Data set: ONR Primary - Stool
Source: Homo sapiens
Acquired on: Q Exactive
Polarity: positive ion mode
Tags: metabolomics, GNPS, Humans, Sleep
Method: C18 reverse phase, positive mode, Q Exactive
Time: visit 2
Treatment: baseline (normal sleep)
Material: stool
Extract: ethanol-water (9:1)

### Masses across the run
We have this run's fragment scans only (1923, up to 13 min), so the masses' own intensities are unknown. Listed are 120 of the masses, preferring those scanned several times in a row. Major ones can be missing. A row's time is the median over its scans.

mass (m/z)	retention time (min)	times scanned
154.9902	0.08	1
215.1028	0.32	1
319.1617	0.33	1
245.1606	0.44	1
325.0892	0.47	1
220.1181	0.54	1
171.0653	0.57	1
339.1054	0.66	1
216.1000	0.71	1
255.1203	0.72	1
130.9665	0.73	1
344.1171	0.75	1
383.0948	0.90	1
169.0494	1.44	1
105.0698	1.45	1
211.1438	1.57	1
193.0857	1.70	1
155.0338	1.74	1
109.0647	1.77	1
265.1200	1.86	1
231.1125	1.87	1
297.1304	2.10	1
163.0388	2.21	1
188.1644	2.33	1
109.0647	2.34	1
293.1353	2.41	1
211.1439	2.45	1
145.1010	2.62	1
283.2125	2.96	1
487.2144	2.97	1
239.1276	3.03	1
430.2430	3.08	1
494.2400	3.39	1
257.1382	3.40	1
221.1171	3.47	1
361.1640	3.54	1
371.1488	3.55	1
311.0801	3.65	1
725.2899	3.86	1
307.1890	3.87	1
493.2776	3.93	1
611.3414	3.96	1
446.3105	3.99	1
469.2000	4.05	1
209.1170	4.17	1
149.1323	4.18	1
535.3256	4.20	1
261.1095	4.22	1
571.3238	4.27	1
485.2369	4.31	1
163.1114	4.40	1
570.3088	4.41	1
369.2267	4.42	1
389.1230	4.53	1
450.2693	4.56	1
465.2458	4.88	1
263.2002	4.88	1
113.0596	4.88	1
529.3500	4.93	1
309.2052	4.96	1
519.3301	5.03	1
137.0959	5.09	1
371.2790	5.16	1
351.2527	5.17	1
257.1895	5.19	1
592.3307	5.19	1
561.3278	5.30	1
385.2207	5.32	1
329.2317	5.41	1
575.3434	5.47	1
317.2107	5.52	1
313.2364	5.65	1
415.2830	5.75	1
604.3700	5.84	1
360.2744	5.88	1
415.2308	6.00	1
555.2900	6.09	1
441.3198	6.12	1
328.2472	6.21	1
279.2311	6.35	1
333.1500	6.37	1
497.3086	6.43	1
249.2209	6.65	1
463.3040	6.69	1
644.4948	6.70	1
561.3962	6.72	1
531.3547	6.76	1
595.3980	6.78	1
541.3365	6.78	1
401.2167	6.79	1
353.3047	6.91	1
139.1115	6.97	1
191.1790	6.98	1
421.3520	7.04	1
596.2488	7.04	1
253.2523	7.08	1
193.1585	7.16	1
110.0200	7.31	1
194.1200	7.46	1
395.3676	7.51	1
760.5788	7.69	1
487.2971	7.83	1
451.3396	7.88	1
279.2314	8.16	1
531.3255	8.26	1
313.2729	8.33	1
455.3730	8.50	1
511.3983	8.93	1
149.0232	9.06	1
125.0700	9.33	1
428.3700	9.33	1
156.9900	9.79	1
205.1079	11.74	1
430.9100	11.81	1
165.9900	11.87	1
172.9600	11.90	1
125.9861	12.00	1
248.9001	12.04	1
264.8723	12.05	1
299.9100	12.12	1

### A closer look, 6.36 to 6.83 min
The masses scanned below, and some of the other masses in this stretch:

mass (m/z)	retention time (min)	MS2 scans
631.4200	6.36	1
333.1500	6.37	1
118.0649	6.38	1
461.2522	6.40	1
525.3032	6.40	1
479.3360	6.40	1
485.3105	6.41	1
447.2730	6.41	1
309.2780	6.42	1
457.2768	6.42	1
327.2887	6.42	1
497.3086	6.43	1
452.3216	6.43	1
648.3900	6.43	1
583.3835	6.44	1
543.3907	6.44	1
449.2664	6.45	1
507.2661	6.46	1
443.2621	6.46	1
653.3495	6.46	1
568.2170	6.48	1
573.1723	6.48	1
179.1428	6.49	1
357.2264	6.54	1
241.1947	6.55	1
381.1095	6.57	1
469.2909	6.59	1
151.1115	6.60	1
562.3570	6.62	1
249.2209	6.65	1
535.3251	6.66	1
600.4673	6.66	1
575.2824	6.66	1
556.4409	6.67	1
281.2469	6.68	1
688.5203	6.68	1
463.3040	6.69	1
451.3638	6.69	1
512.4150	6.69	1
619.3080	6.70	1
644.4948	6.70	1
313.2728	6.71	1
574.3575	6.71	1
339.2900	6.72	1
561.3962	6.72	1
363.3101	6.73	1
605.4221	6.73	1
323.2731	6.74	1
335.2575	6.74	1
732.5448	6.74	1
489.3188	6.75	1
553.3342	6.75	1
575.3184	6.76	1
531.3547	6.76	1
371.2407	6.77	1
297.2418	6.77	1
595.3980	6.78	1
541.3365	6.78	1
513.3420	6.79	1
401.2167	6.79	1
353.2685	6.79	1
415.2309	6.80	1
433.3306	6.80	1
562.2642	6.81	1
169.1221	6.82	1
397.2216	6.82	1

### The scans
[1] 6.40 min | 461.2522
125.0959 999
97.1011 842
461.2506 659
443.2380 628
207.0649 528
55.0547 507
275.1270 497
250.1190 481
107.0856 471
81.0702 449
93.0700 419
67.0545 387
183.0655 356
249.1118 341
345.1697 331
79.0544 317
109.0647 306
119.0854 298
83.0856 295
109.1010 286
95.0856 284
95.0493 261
Ion formula probably C26H37O7+. (p = 0.80).
Fragment ions:
55.0547 C4H7+
67.0545 C5H7+
79.0544 C6H7+
81.0702 C6H9+
83.0856 C6H11+
93.0700 C7H9+
95.0493 C6H7O+
95.0856 C7H11+
97.1011 C7H13+
107.0856 C8H11+
109.0647 C7H9O+
109.1010 C8H13+
119.0854 C9H11+
125.0959 C8H13O+
183.0655 C9H11O4+
207.0649 C11H11O4+
249.1118 C14H17O4+
250.1190 C14H18O4+•
275.1270 C16H19O4+
345.1697 C20H25O5+
461.2506 C26H37O7+ (precursor)

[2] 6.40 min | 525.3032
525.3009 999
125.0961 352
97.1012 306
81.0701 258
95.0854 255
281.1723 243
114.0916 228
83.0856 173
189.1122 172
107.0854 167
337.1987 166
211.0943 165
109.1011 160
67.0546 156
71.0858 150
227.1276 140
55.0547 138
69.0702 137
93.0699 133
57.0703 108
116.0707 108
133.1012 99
Fragments with one fitting formula: 133.1012 C10H13+, 125.0961 C8H13O+, 116.0707 C5H10NO2+, 114.0916 C6H12NO+, 109.1011 C8H13+, 107.0854 C8H11+, 97.1012 C7H13+, 95.0854 C7H11+, 93.0699 C7H9+, 83.0856 C6H11+, 81.0701 C6H9+, 71.0858 C5H11+, 69.0702 C5H9+, 67.0546 C5H7+, 57.0703 C4H9+, 55.0547 C4H7+. No formula scored well. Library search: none.

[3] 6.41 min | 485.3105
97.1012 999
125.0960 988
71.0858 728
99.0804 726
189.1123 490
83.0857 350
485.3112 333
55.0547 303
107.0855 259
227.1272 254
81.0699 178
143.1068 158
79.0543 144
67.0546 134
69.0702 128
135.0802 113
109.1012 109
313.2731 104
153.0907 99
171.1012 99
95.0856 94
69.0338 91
Candidate ion formulas, none certain: C26H45O8+ 0.87. Assuming C26H45O8+: peaks explained: 313.2731 C19H37O3+, 227.1272 C12H19O4+, 189.1123 C9H17O4+, 171.1012 C9H15O3+, 153.0907 C9H13O2+, 143.1068 C8H15O2+, 135.0802 C9H11O+, 125.0960 C8H13O+, 109.1012 C8H13+, 107.0855 C8H11+, 99.0804 C6H11O+, 97.1012 C7H13+, 95.0856 C7H11+, 83.0857 C6H11+, 81.0699 C6H9+, 79.0543 C6H7+, 71.0858 C5H11+, 69.0702 C5H9+, 69.0338 C4H5O+, 67.0546 C5H7+, 55.0547 C4H7+. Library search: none.

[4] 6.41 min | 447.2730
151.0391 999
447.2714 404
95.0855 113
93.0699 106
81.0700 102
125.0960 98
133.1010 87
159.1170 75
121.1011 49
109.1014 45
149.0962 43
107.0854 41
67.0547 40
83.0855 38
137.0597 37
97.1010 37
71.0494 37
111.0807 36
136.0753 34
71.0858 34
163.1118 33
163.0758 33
Ion formula probably C26H39O6+. (p = 0.79).
Fragment ions:
81.0700 C6H9+
93.0699 C7H9+
95.0855 C7H11+
107.0854 C8H11+
109.1014 C8H13+
125.0960 C8H13O+
133.1010 C10H13+
149.0962 C10H13O+
151.0391 C8H7O3+
159.1170 C12H15+
447.2714 C26H39O6+ (precursor)

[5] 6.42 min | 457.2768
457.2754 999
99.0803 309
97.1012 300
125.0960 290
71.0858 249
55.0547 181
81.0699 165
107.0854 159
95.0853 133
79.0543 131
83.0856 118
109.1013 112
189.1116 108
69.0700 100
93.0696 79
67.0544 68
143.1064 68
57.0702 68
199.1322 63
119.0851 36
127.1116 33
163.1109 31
Tentatively Bis[2-(2-butoxyethoxy)ethyl] hexandioate, CCCCOCCOCCOC(=O)CCCCC(=O)OCCOCCOCCCC (C22H42O8, [M+Na]+). This ion alone may not settle the call. (p = 0.66).
Fragment ions:
55.0547 C4H7+
57.0702 C4H9+
67.0544 C5H7+
69.0700 C5H9+
71.0858 C5H11+
79.0543 C6H7+
81.0699 C6H9+
83.0856 C6H11+
93.0696 C7H9+
95.0853 C7H11+
97.1012 C7H13+
99.0803 C6H11O+
107.0854 C8H11+
109.1013 C8H13+
119.0851 C9H11+
125.0960 C8H13O+
127.1116 C8H15O+
143.1064 C8H15O2+
163.1109 C11H15O+
189.1116 C9H17O4+
199.1322 C11H19O3+
457.2754 C22H42NaO8+ (precursor)

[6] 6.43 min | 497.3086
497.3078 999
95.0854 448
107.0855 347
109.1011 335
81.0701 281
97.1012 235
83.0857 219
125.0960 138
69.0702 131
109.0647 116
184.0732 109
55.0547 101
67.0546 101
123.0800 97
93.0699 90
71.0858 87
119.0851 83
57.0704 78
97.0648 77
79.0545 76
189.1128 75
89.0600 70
Fragments with one fitting formula: 125.0960 C8H13O+, 123.0800 C8H11O+, 119.0851 C9H11+, 109.1011 C8H13+, 109.0647 C7H9O+, 107.0855 C8H11+, 97.1012 C7H13+, 97.0648 C6H9O+, 95.0854 C7H11+, 93.0699 C7H9+, 89.0600 C4H9O2+, 83.0857 C6H11+, 81.0701 C6H9+, 79.0545 C6H7+, 71.0858 C5H11+, 69.0702 C5H9+, 67.0546 C5H7+, 57.0704 C4H9+, 55.0547 C4H7+. Possible markers: 89.0600 (polyethylene glycol unit). No formula scored well. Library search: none.

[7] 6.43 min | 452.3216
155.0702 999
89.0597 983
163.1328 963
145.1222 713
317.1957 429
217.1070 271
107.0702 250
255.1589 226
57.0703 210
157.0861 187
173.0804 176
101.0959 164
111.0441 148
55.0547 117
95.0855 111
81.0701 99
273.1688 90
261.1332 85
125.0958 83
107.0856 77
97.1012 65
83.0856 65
Appears at about the same time as scan 5, and the two masses fit one molecule, C22H42O8, as [M+Na]+ there and [M+NH4]+ here. Tentatively Bis[2-(2-butoxyethoxy)ethyl] hexandioate, CCCCOCCOCCOC(=O)CCCCC(=O)OCCOCCOCCCC (C22H42O8, [M+NH4]+). (p = 0.70).
Fragment ions:
55.0547 C4H7+
57.0703 C4H9+
81.0701 C6H9+
83.0856 C6H11+
89.0597 C4H9O2+
95.0855 C7H11+
97.1012 C7H13+
101.0959 C6H13O+
107.0702 C4H11O3+
107.0856 C8H11+
111.0441 C6H7O2+
125.0958 C8H13O+
145.1222 C8H17O2+
155.0702 C8H11O3+
157.0861 C8H13O3+
163.1328 C8H19O3+
173.0804 C8H13O4+
217.1070 C10H17O5+
Candidates for C22H42O8 [M+NH4]+, with the chance of each:
0.70 Bis[2-(2-butoxyethoxy)ethyl] hexandioate, CCCCOCCOCCOC(=O)CCCCC(=O)OCCOCCOCCCC
0.03 bis[2-(2-butoxyethoxy)ethyl] 2-propylpropanedioate, CCCCOCCOCCOC(=O)C(CCC)C(=O)OCCOCCOCCCC
0.27 something else

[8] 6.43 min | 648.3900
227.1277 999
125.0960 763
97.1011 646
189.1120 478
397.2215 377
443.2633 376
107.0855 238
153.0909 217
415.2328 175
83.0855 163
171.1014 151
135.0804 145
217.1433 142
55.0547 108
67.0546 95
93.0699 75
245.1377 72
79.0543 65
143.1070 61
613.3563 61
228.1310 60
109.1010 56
Fragments with one fitting formula: 171.1014 C9H15O3+, 143.1070 C8H15O2+, 135.0804 C9H11O+, 125.0960 C8H13O+, 109.1010 C8H13+, 107.0855 C8H11+, 97.1011 C7H13+, 93.0699 C7H9+, 83.0855 C6H11+, 79.0543 C6H7+, 67.0546 C5H7+, 55.0547 C4H7+. No formula scored well. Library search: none.

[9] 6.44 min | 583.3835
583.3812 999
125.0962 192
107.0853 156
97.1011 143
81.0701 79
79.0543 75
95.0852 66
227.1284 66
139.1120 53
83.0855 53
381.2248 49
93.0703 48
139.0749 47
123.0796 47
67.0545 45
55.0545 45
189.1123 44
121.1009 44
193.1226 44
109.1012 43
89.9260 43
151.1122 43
Fragments with one fitting formula: 151.1122 C10H15O+, 139.1120 C9H15O+, 125.0962 C8H13O+, 109.1012 C8H13+, 107.0853 C8H11+, 97.1011 C7H13+, 95.0852 C7H11+, 93.0703 C7H9+, 83.0855 C6H11+, 81.0701 C6H9+, 79.0543 C6H7+, 67.0545 C5H7+, 55.0545 C4H7+. No formula scored well. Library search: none.

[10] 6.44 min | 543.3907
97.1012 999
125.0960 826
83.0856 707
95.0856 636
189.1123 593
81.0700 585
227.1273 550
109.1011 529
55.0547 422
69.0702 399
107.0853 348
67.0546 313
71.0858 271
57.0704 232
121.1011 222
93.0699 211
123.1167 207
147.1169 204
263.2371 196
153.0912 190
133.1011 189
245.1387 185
Ion formula probably C30H55O8+. (p = 0.56).
Fragment ions:
55.0547 C4H7+
57.0704 C4H9+
67.0546 C5H7+
69.0702 C5H9+
71.0858 C5H11+
81.0700 C6H9+
83.0856 C6H11+
93.0699 C7H9+
95.0856 C7H11+
97.1012 C7H13+
107.0853 C8H11+
109.1011 C8H13+
123.1167 C9H15+
125.0960 C8H13O+
133.1011 C10H13+
147.1169 C11H15+
153.0912 C9H13O2+
189.1123 C9H17O4+
227.1273 C12H19O4+
245.1387 C12H21O5+
263.2371 C18H31O+

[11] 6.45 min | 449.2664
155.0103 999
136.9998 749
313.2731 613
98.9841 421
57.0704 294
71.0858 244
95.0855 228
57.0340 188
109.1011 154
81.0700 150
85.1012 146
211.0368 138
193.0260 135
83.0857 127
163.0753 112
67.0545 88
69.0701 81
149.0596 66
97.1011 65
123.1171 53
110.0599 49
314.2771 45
Fragments with one fitting formula: 123.1171 C9H15+, 109.1011 C8H13+, 97.1011 C7H13+, 95.0855 C7H11+, 85.1012 C6H13+, 83.0857 C6H11+, 81.0700 C6H9+, 71.0858 C5H11+, 69.0701 C5H9+, 67.0545 C5H7+, 57.0704 C4H9+, 57.0340 C3H5O+. Candidate ion formulas, none certain: C22H42O7P+ 0.13. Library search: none.

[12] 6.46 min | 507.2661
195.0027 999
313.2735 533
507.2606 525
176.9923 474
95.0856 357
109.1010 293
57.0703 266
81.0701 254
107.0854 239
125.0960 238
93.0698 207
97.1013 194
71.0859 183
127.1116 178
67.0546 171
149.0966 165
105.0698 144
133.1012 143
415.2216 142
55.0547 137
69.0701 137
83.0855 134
Fragments with one fitting formula: 149.0966 C10H13O+, 133.1012 C10H13+, 127.1116 C8H15O+, 125.0960 C8H13O+, 109.1010 C8H13+, 107.0854 C8H11+, 105.0698 C8H9+, 97.1013 C7H13+, 95.0856 C7H11+, 93.0698 C7H9+, 83.0855 C6H11+, 81.0701 C6H9+, 71.0859 C5H11+, 69.0701 C5H9+, 67.0546 C5H7+, 57.0703 C4H9+, 55.0547 C4H7+. No formula scored well. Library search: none.

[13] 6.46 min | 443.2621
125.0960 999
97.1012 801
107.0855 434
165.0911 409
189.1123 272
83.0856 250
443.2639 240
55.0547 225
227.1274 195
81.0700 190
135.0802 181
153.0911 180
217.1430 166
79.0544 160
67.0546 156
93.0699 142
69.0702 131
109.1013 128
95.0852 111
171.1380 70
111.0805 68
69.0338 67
Ion formula probably C23H39O8+. (p = 0.78).
Fragment ions:
55.0547 C4H7+
67.0546 C5H7+
69.0338 C4H5O+
69.0702 C5H9+
79.0544 C6H7+
81.0700 C6H9+
83.0856 C6H11+
93.0699 C7H9+
95.0852 C7H11+
97.1012 C7H13+
107.0855 C8H11+
109.1013 C8H13+
111.0805 C7H11O+
125.0960 C8H13O+
135.0802 C9H11O+
153.0911 C9H13O2+
165.0911 C10H13O2+
171.1380 C10H19O2+
189.1123 C9H17O4+
217.1430 C11H21O4+
227.1274 C12H19O4+
443.2639 C23H39O8+ (precursor)

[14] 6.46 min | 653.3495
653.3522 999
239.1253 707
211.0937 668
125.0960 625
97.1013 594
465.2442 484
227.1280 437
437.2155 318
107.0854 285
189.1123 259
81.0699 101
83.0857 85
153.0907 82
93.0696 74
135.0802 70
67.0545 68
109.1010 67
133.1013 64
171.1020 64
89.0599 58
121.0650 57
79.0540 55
Ion formula probably C32H54NaO12+. (p = 0.72).
Fragment ions:
67.0545 C5H7+
79.0540 C6H7+
81.0699 C6H9+
83.0857 C6H11+
89.0599 C4H9O2+
93.0696 C7H9+
97.1013 C7H13+
107.0854 C8H11+
109.1010 C8H13+
121.0650 C8H9O+
125.0960 C8H13O+
133.1013 C10H13+
135.0802 C9H11O+
153.0907 C9H13O2+
171.1020 C9H15O3+
189.1123 C9H17O4+
211.0937 C9H16NaO4+
227.1280 C12H19O4+
239.1253 C11H20NaO4+
465.2442 C23H38NaO8+
653.3522 C32H54NaO12+ (precursor)
Candidates for C32H54O12 [M+Na]+, with the chance of each:
0.11 CCOC(=O)CCCCCCCC(=O)OCC(COC(=O)CCCCCCCC(=O)O)OC(=O)CCCCCCCC(=O)O (in silico)
0.89 something else

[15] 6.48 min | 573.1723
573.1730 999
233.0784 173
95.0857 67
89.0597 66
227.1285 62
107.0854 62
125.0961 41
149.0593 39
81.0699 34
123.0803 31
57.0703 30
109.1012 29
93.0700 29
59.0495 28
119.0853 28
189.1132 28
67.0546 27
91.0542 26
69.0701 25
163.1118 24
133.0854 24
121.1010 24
Likely formula C30H30O10 ([M+Na]+, ion C30H30NaO10+). This scan alone may not settle the call. (p = 0.75).
Fragment ions:
57.0703 C4H9+
59.0495 C3H7O+
67.0546 C5H7+
69.0701 C5H9+
81.0699 C6H9+
89.0597 C4H9O2+
91.0542 C7H7+
93.0700 C7H9+
95.0857 C7H11+
107.0854 C8H11+
109.1012 C8H13+
119.0853 C9H11+
123.0803 C8H11O+
125.0961 C8H13O+
133.0854 C6H13O3+
149.0593 C9H9O2+
163.1118 C11H15O+
227.1285 C12H19O4+
233.0784 C11H14NaO4+
573.1730 C30H30NaO10+ (precursor)
Candidates for C30H30O10 [M+Na]+, with the chance of each:
0.16 O=C(OCCOCCOC(=O)c1ccccc1C(=O)OCCOCCOC(=O)c1ccccc1)c1ccccc1 (in silico)
0.84 something else

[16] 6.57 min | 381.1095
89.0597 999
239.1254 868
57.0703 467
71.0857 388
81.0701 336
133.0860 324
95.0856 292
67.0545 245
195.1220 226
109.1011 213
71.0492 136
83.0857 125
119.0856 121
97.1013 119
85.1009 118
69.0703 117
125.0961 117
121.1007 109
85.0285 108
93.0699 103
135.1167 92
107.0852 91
Fragments with one fitting formula: 135.1167 C10H15+, 133.0860 C6H13O3+, 125.0961 C8H13O+, 119.0856 C9H11+, 109.1011 C8H13+, 107.0852 C8H11+, 97.1013 C7H13+, 95.0856 C7H11+, 93.0699 C7H9+, 89.0597 C4H9O2+, 85.1009 C6H13+, 85.0285 C4H5O2+, 83.0857 C6H11+, 81.0701 C6H9+, 71.0857 C5H11+, 71.0492 C4H7O+, 69.0703 C5H9+, 67.0545 C5H7+, 57.0703 C4H9+. Possible markers: 133.0860 (polyethylene glycol unit), 89.0597 (polyethylene glycol unit). No formula scored well. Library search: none.

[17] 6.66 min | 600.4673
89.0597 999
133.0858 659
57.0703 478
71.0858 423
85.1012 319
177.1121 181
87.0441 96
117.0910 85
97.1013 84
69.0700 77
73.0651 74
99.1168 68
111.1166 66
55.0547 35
Putatively Polidocanol (C30H62O10, [M+NH4]+): CCCCCCCCCCCCOCCOCCOCCOCCOCCOCCOCCOCCOCCO Branching and double-bond position are not determined by this spectrum.
Fragment ions:
55.0547 C4H7+
57.0703 C4H9+
69.0700 C5H9+
71.0858 C5H11+
73.0651 C4H9O+
85.1012 C6H13+
87.0441 C4H7O2+
89.0597 C4H9O2+
97.1013 C7H13+
99.1168 C7H15+
111.1166 C8H15+
117.0910 C6H13O2+
133.0858 C6H13O3+
177.1121 C8H17O4+

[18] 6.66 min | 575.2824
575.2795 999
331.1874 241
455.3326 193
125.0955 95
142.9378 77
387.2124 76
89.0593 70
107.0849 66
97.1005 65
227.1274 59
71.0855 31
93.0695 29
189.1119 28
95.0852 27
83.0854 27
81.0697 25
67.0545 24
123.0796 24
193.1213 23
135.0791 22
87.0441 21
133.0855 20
Fragments with one fitting formula: 133.0855 C6H13O3+, 107.0849 C8H11+, 95.0852 C7H11+, 93.0695 C7H9+, 89.0593 C4H9O2+, 87.0441 C4H7O2+, 83.0854 C6H11+, 81.0697 C6H9+, 71.0855 C5H11+, 67.0545 C5H7+. Possible markers: 89.0593 (polyethylene glycol unit). No formula scored well. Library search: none.

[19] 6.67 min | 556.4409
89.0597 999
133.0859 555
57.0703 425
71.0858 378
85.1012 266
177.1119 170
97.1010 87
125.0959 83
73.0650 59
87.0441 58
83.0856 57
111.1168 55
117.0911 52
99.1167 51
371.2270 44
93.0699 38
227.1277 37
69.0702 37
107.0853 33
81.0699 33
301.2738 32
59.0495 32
Likely Octaethylene glycol monododecyl ether, CCCCCCCCCCCCOCCOCCOCCOCCOCCOCCOCCOCCO or a close isomer (C28H58O9, [M+NH4]+). (p = 0.73). Likely class: Organooxygen compounds.
Fragment ions:
57.0703 C4H9+
71.0858 C5H11+
73.0650 C4H9O+
83.0856 C6H11+
85.1012 C6H13+
87.0441 C4H7O2+
89.0597 C4H9O2+
97.1010 C7H13+
99.1167 C7H15+
111.1168 C8H15+
117.0911 C6H13O2+
125.0959 C8H13O+
133.0859 C6H13O3+
177.1119 C8H17O4+
371.2270 C16H35O9+

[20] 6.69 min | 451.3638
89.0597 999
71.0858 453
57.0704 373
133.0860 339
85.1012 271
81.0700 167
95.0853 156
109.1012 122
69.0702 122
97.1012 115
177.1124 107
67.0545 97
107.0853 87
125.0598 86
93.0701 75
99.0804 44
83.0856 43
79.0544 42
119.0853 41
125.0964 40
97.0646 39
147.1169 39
[M+H]+ of C24H50O7; a weak lead is Hexaethylene glycol monododecyl ether, CCCCCCCCCCCCOCCOCCOCCOCCOCCOCCO or something close to it. (p = 0.52). Likely class: Organooxygen compounds.
Fragment ions:
57.0704 C4H9+
67.0545 C5H7+
69.0702 C5H9+
71.0858 C5H11+
79.0544 C6H7+
81.0700 C6H9+
83.0856 C6H11+
85.1012 C6H13+
93.0701 C7H9+
95.0853 C7H11+
97.1012 C7H13+
99.0804 C6H11O+
107.0853 C8H11+
109.1012 C8H13+
119.0853 C9H11+
125.0598 C7H9O2+

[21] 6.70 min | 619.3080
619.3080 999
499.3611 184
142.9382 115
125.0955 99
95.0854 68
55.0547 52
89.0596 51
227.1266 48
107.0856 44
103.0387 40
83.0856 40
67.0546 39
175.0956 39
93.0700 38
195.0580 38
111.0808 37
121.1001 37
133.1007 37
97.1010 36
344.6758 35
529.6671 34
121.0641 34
Fragments with one fitting formula: 133.1007 C10H13+, 111.0808 C7H11O+, 107.0856 C8H11+, 103.0387 C4H7O3+, 97.1010 C7H13+, 95.0854 C7H11+, 93.0700 C7H9+, 89.0596 C4H9O2+, 83.0856 C6H11+, 67.0546 C5H7+, 55.0547 C4H7+. Possible markers: 89.0596 (polyethylene glycol unit). No formula scored well. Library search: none.

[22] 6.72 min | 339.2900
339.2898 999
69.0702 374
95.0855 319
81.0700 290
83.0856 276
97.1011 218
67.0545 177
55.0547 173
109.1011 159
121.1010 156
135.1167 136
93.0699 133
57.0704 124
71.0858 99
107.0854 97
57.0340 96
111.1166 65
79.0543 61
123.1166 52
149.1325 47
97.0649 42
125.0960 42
Composition C21H39O3+; not identified further. (p = 1.00). Likely class: Glycerolipids. May be an in-source fragment.
Fragment ions:
55.0547 C4H7+
57.0340 C3H5O+
57.0704 C4H9+
67.0545 C5H7+
69.0702 C5H9+
71.0858 C5H11+
79.0543 C6H7+
81.0700 C6H9+
83.0856 C6H11+
93.0699 C7H9+
95.0855 C7H11+
97.0649 C6H9O+
97.1011 C7H13+
107.0854 C8H11+
109.1011 C8H13+
111.1166 C8H15+
123.1166 C9H15+
125.0960 C8H13O+
135.1167 C10H15+
149.1325 C11H17+
339.2898 C21H39O3+ (precursor)

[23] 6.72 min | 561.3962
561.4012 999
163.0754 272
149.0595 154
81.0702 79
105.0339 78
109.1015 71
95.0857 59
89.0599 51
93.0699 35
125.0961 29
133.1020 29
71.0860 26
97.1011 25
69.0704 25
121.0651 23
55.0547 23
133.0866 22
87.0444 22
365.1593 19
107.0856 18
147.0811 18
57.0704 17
Elutes with scan 19, and together they fit one molecule, C28H58O9, as [M+NH4]+ there and [M+Na]+ here. From this scan alone: Fragments with one fitting formula: 125.0961 C8H13O+, 121.0651 C8H9O+, 109.1015 C8H13+, 107.0856 C8H11+, 97.1011 C7H13+, 95.0857 C7H11+, 93.0699 C7H9+, 89.0599 C4H9O2+, 87.0444 C4H7O2+, 81.0702 C6H9+, 71.0860 C5H11+, 69.0704 C5H9+, 57.0704 C4H9+, 55.0547 C4H7+. Possible markers: 89.0599 (polyethylene glycol unit). Candidate ion formulas, none certain: C34H57O4S+ 0.46; C28H58NaO9+ 0.23. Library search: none.

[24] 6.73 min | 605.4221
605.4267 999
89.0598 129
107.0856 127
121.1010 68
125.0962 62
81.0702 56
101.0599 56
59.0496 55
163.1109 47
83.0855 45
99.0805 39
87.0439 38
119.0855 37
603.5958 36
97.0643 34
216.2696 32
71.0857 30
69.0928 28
Comes out with scan 17, and the two masses fit one molecule, C30H62O10, as [M+NH4]+ there and [M+Na]+ here. Likely Polidocanol, CCCCCCCCCCCCOCCOCCOCCOCCOCCOCCOCCOCCOCCO or a close isomer (C30H62O10, [M+Na]+). (p = 0.86). Likely class: Organooxygen compounds. This ion alone may not settle the call.
Fragment ions:
59.0496 C3H7O+
71.0857 C5H11+
81.0702 C6H9+
83.0855 C6H11+
87.0439 C4H7O2+
89.0598 C4H9O2+
97.0643 C6H9O+
99.0805 C6H11O+
101.0599 C5H9O2+
107.0856 C8H11+
119.0855 C9H11+
125.0962 C8H13O+
163.1109 C11H15O+
605.4267 C30H62NaO10+ (precursor)

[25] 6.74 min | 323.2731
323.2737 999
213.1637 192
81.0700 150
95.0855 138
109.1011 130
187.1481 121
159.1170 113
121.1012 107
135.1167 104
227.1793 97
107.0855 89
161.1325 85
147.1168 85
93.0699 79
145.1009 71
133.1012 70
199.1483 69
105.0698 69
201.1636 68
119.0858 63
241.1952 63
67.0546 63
Composition C24H35+; not identified further. (p = 0.94).
Fragment ions:
67.0546 C5H7+
81.0700 C6H9+
93.0699 C7H9+
95.0855 C7H11+
105.0698 C8H9+
107.0855 C8H11+
109.1011 C8H13+
119.0858 C9H11+
133.1012 C10H13+
135.1167 C10H15+
145.1009 C11H13+
147.1168 C11H15+
159.1170 C12H15+
161.1325 C12H17+
187.1481 C14H19+
199.1483 C15H19+
201.1636 C15H21+
213.1637 C16H21+
227.1793 C17H23+ (C7H12 lost)
241.1952 C18H25+ (C6H10 lost)
323.2737 C24H35+ (precursor)

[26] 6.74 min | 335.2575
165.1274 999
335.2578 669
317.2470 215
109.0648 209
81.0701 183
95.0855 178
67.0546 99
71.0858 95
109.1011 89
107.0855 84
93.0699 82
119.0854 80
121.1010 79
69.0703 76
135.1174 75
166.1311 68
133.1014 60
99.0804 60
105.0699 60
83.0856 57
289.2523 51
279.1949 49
Composition C21H35O3+; not identified further. (p = 0.99).
Fragment ions:
67.0546 C5H7+
69.0703 C5H9+
71.0858 C5H11+
81.0701 C6H9+
83.0856 C6H11+
93.0699 C7H9+
95.0855 C7H11+
99.0804 C6H11O+
105.0699 C8H9+
107.0855 C8H11+
109.0648 C7H9O+
109.1011 C8H13+
119.0854 C9H11+
133.1014 C10H13+
135.1174 C10H15+
165.1274 C11H17O+
279.1949 C17H27O3+ (C4H8 lost)
289.2523 C20H33O+ (CH2O2 lost)
317.2470 C21H33O2+ (H2O lost)
335.2578 C21H35O3+ (precursor)

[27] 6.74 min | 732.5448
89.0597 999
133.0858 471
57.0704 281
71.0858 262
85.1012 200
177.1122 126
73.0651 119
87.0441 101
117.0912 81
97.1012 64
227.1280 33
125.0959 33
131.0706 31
[M+NH4]+ of C36H74O13; a weak lead is CCCCCCCCCCCCOCCOCCOCCOCCOCCOCCOCCOCCOCCOCCOCCOCCO or something close to it. (p = 0.51). Likely class: Organooxygen compounds.
Fragment ions:
57.0704 C4H9+
71.0858 C5H11+
73.0651 C4H9O+
85.1012 C6H13+
87.0441 C4H7O2+
89.0597 C4H9O2+
97.1012 C7H13+
117.0912 C6H13O2+
133.0858 C6H13O3+
177.1122 C8H17O4+

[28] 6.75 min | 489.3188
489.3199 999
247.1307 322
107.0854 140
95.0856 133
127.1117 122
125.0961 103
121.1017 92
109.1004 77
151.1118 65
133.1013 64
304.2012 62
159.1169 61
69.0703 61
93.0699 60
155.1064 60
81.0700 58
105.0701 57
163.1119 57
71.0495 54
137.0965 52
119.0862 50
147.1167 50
Elutes with scan 20, and together they fit one molecule, C24H50O7, as [M+H]+ there and [M+K]+ here. Going by this scan only: Fragments with one fitting formula: 163.1119 C11H15O+, 159.1169 C12H15+, 155.1064 C9H15O2+, 151.1118 C10H15O+, 147.1167 C11H15+, 137.0965 C9H13O+, 133.1013 C10H13+, 127.1117 C8H15O+, 125.0961 C8H13O+, 107.0854 C8H11+, 105.0701 C8H9+, 95.0856 C7H11+, 93.0699 C7H9+, 81.0700 C6H9+, 71.0495 C4H7O+, 69.0703 C5H9+. No formula scored well. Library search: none.

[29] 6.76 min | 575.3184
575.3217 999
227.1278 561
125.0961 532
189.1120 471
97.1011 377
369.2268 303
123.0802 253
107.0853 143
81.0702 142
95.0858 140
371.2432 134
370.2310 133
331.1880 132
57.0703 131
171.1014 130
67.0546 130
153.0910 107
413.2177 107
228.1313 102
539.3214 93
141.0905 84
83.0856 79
Fragments with one fitting formula: 171.1014 C9H15O3+, 141.0905 C8H13O2+, 125.0961 C8H13O+, 123.0802 C8H11O+, 107.0853 C8H11+, 97.1011 C7H13+, 95.0858 C7H11+, 83.0856 C6H11+, 81.0702 C6H9+, 67.0546 C5H7+, 57.0703 C4H9+. Candidate ion formulas, none certain: C30H48NaO9+ 0.33. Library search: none.

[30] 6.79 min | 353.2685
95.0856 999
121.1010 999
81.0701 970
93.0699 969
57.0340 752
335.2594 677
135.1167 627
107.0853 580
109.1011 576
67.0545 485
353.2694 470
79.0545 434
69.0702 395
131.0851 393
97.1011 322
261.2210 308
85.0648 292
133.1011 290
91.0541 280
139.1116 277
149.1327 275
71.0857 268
Tentatively the lipid MG 18:3 (C21H36O4, [M+H]+). (p = 0.56).
Fragment ions:
57.0340 C3H5O+
67.0545 C5H7+
69.0702 C5H9+
71.0857 C5H11+
79.0545 C6H7+
81.0701 C6H9+
85.0648 C5H9O+
91.0541 C7H7+
93.0699 C7H9+
95.0856 C7H11+
97.1011 C7H13+
107.0853 C8H11+
109.1011 C8H13+
131.0851 C10H11+
133.1011 C10H13+
135.1167 C10H15+
139.1116 C9H15O+
149.1327 C11H17+
261.2210 C18H29O+ (C3H8O3 lost)
353.2694 C21H37O4+ (precursor)

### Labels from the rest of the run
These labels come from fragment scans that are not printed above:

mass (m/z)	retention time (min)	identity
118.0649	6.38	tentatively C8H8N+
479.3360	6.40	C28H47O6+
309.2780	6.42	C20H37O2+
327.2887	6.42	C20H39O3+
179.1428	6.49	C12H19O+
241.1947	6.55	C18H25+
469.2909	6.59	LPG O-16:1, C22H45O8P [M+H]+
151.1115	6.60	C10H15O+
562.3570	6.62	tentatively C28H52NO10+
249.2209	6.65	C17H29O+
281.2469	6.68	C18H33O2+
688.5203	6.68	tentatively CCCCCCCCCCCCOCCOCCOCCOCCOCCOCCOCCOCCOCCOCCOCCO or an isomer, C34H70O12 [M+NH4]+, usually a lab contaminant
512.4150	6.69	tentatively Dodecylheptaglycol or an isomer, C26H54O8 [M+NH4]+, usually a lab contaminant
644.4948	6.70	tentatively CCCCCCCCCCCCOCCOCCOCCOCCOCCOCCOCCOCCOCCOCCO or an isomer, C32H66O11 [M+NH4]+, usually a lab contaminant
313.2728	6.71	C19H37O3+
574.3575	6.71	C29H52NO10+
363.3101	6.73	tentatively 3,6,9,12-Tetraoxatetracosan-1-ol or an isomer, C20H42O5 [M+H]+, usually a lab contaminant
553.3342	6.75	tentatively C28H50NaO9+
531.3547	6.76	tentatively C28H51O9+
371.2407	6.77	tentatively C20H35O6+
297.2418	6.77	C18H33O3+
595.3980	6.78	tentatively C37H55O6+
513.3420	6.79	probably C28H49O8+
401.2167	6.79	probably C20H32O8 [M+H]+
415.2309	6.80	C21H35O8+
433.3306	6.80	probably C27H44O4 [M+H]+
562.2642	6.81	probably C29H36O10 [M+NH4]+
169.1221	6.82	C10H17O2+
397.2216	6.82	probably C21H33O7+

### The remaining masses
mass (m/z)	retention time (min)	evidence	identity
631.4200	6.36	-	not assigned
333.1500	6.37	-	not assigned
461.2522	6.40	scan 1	tentatively C26H37O7+
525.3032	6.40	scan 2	not assigned
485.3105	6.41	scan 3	not assigned
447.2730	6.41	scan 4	tentatively C26H39O6+
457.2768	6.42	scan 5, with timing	probably [M+Na]+ of the molecule that gives 452.3216 (tentatively Bis[2-(2-butoxyethoxy)ethyl] hexandioate), usually a lab contaminant
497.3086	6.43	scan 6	not assigned
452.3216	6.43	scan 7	tentatively Bis[2-(2-butoxyethoxy)ethyl] hexandioate, C22H42O8 [M+NH4]+, usually a lab contaminant
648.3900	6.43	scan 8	not assigned
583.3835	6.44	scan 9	not assigned
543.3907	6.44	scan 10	tentatively C30H55O8+
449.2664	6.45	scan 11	not assigned
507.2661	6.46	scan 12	not assigned
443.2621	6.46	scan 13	tentatively C23H39O8+
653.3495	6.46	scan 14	tentatively C32H54NaO12+
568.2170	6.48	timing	probably [M+NH4]+ of the molecule that gives 573.1723 (C30H30O10)
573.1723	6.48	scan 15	probably C30H30O10 [M+Na]+
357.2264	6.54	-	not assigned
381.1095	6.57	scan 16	not assigned
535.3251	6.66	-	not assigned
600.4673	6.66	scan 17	putatively Polidocanol or an isomer, C30H62O10 [M+NH4]+, usually a lab contaminant
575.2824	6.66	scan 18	not assigned
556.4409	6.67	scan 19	likely Octaethylene glycol monododecyl ether or an isomer, C28H58O9 [M+NH4]+, usually a lab contaminant
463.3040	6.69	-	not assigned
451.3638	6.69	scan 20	tentatively Hexaethylene glycol monododecyl ether or an isomer, C24H50O7 [M+H]+, usually a lab contaminant
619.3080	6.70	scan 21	not assigned
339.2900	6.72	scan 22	C21H39O3+
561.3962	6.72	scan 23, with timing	probably [M+Na]+ of the molecule that gives 556.4409 (likely Octaethylene glycol monododecyl ether or an isomer), usually a lab contaminant
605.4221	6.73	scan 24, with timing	probably [M+Na]+ of the molecule that gives 600.4673 (putatively Polidocanol or an isomer), usually a lab contaminant
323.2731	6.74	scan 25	C24H35+
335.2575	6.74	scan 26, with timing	probably [M+H-H2O]+ of the molecule that gives 353.2685 (tentatively MG 18:3)
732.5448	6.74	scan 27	tentatively CCCCCCCCCCCCOCCOCCOCCOCCOCCOCCOCCOCCOCCOCCOCCOCCO or an isomer, C36H74O13 [M+NH4]+, usually a lab contaminant
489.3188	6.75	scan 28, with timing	probably [M+K]+ of the molecule that gives 451.3638 (tentatively Hexaethylene glycol monododecyl ether or an isomer), usually a lab contaminant
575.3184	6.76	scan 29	not assigned
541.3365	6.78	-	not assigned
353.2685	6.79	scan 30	tentatively MG 18:3, C21H36O4 [M+H]+

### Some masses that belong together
- At 6.43 min, 2 masses probably come from one molecule, tentatively Bis[2-(2-butoxyethoxy)ethyl] hexandioate (C22H42O8), usually a lab contaminant: 452.3216 [M+NH4]+ and 457.2768 [M+Na]+.
- At 6.48 min, 2 masses probably come from one molecule, C30H30O10: 573.1723 [M+Na]+ and 568.2170 [M+NH4]+.
- At 6.66 min, 2 masses probably come from one molecule, putatively Polidocanol or an isomer (C30H62O10), usually a lab contaminant: 600.4673 [M+NH4]+ and 605.4221 [M+Na]+.
- At 6.67 min, 2 masses probably come from one molecule, likely Octaethylene glycol monododecyl ether or an isomer (C28H58O9), usually a lab contaminant: 556.4409 [M+NH4]+ and 561.3962 [M+Na]+.
- At 6.69 min, 2 masses probably come from one molecule, tentatively Hexaethylene glycol monododecyl ether or an isomer (C24H50O7), usually a lab contaminant: 451.3638 [M+H]+ and 489.3188 [M+K]+.
- At 6.79 min, 2 masses probably come from one molecule, tentatively MG 18:3 (C21H36O4): 353.2685 [M+H]+ and 335.2575 [M+H-H2O]+.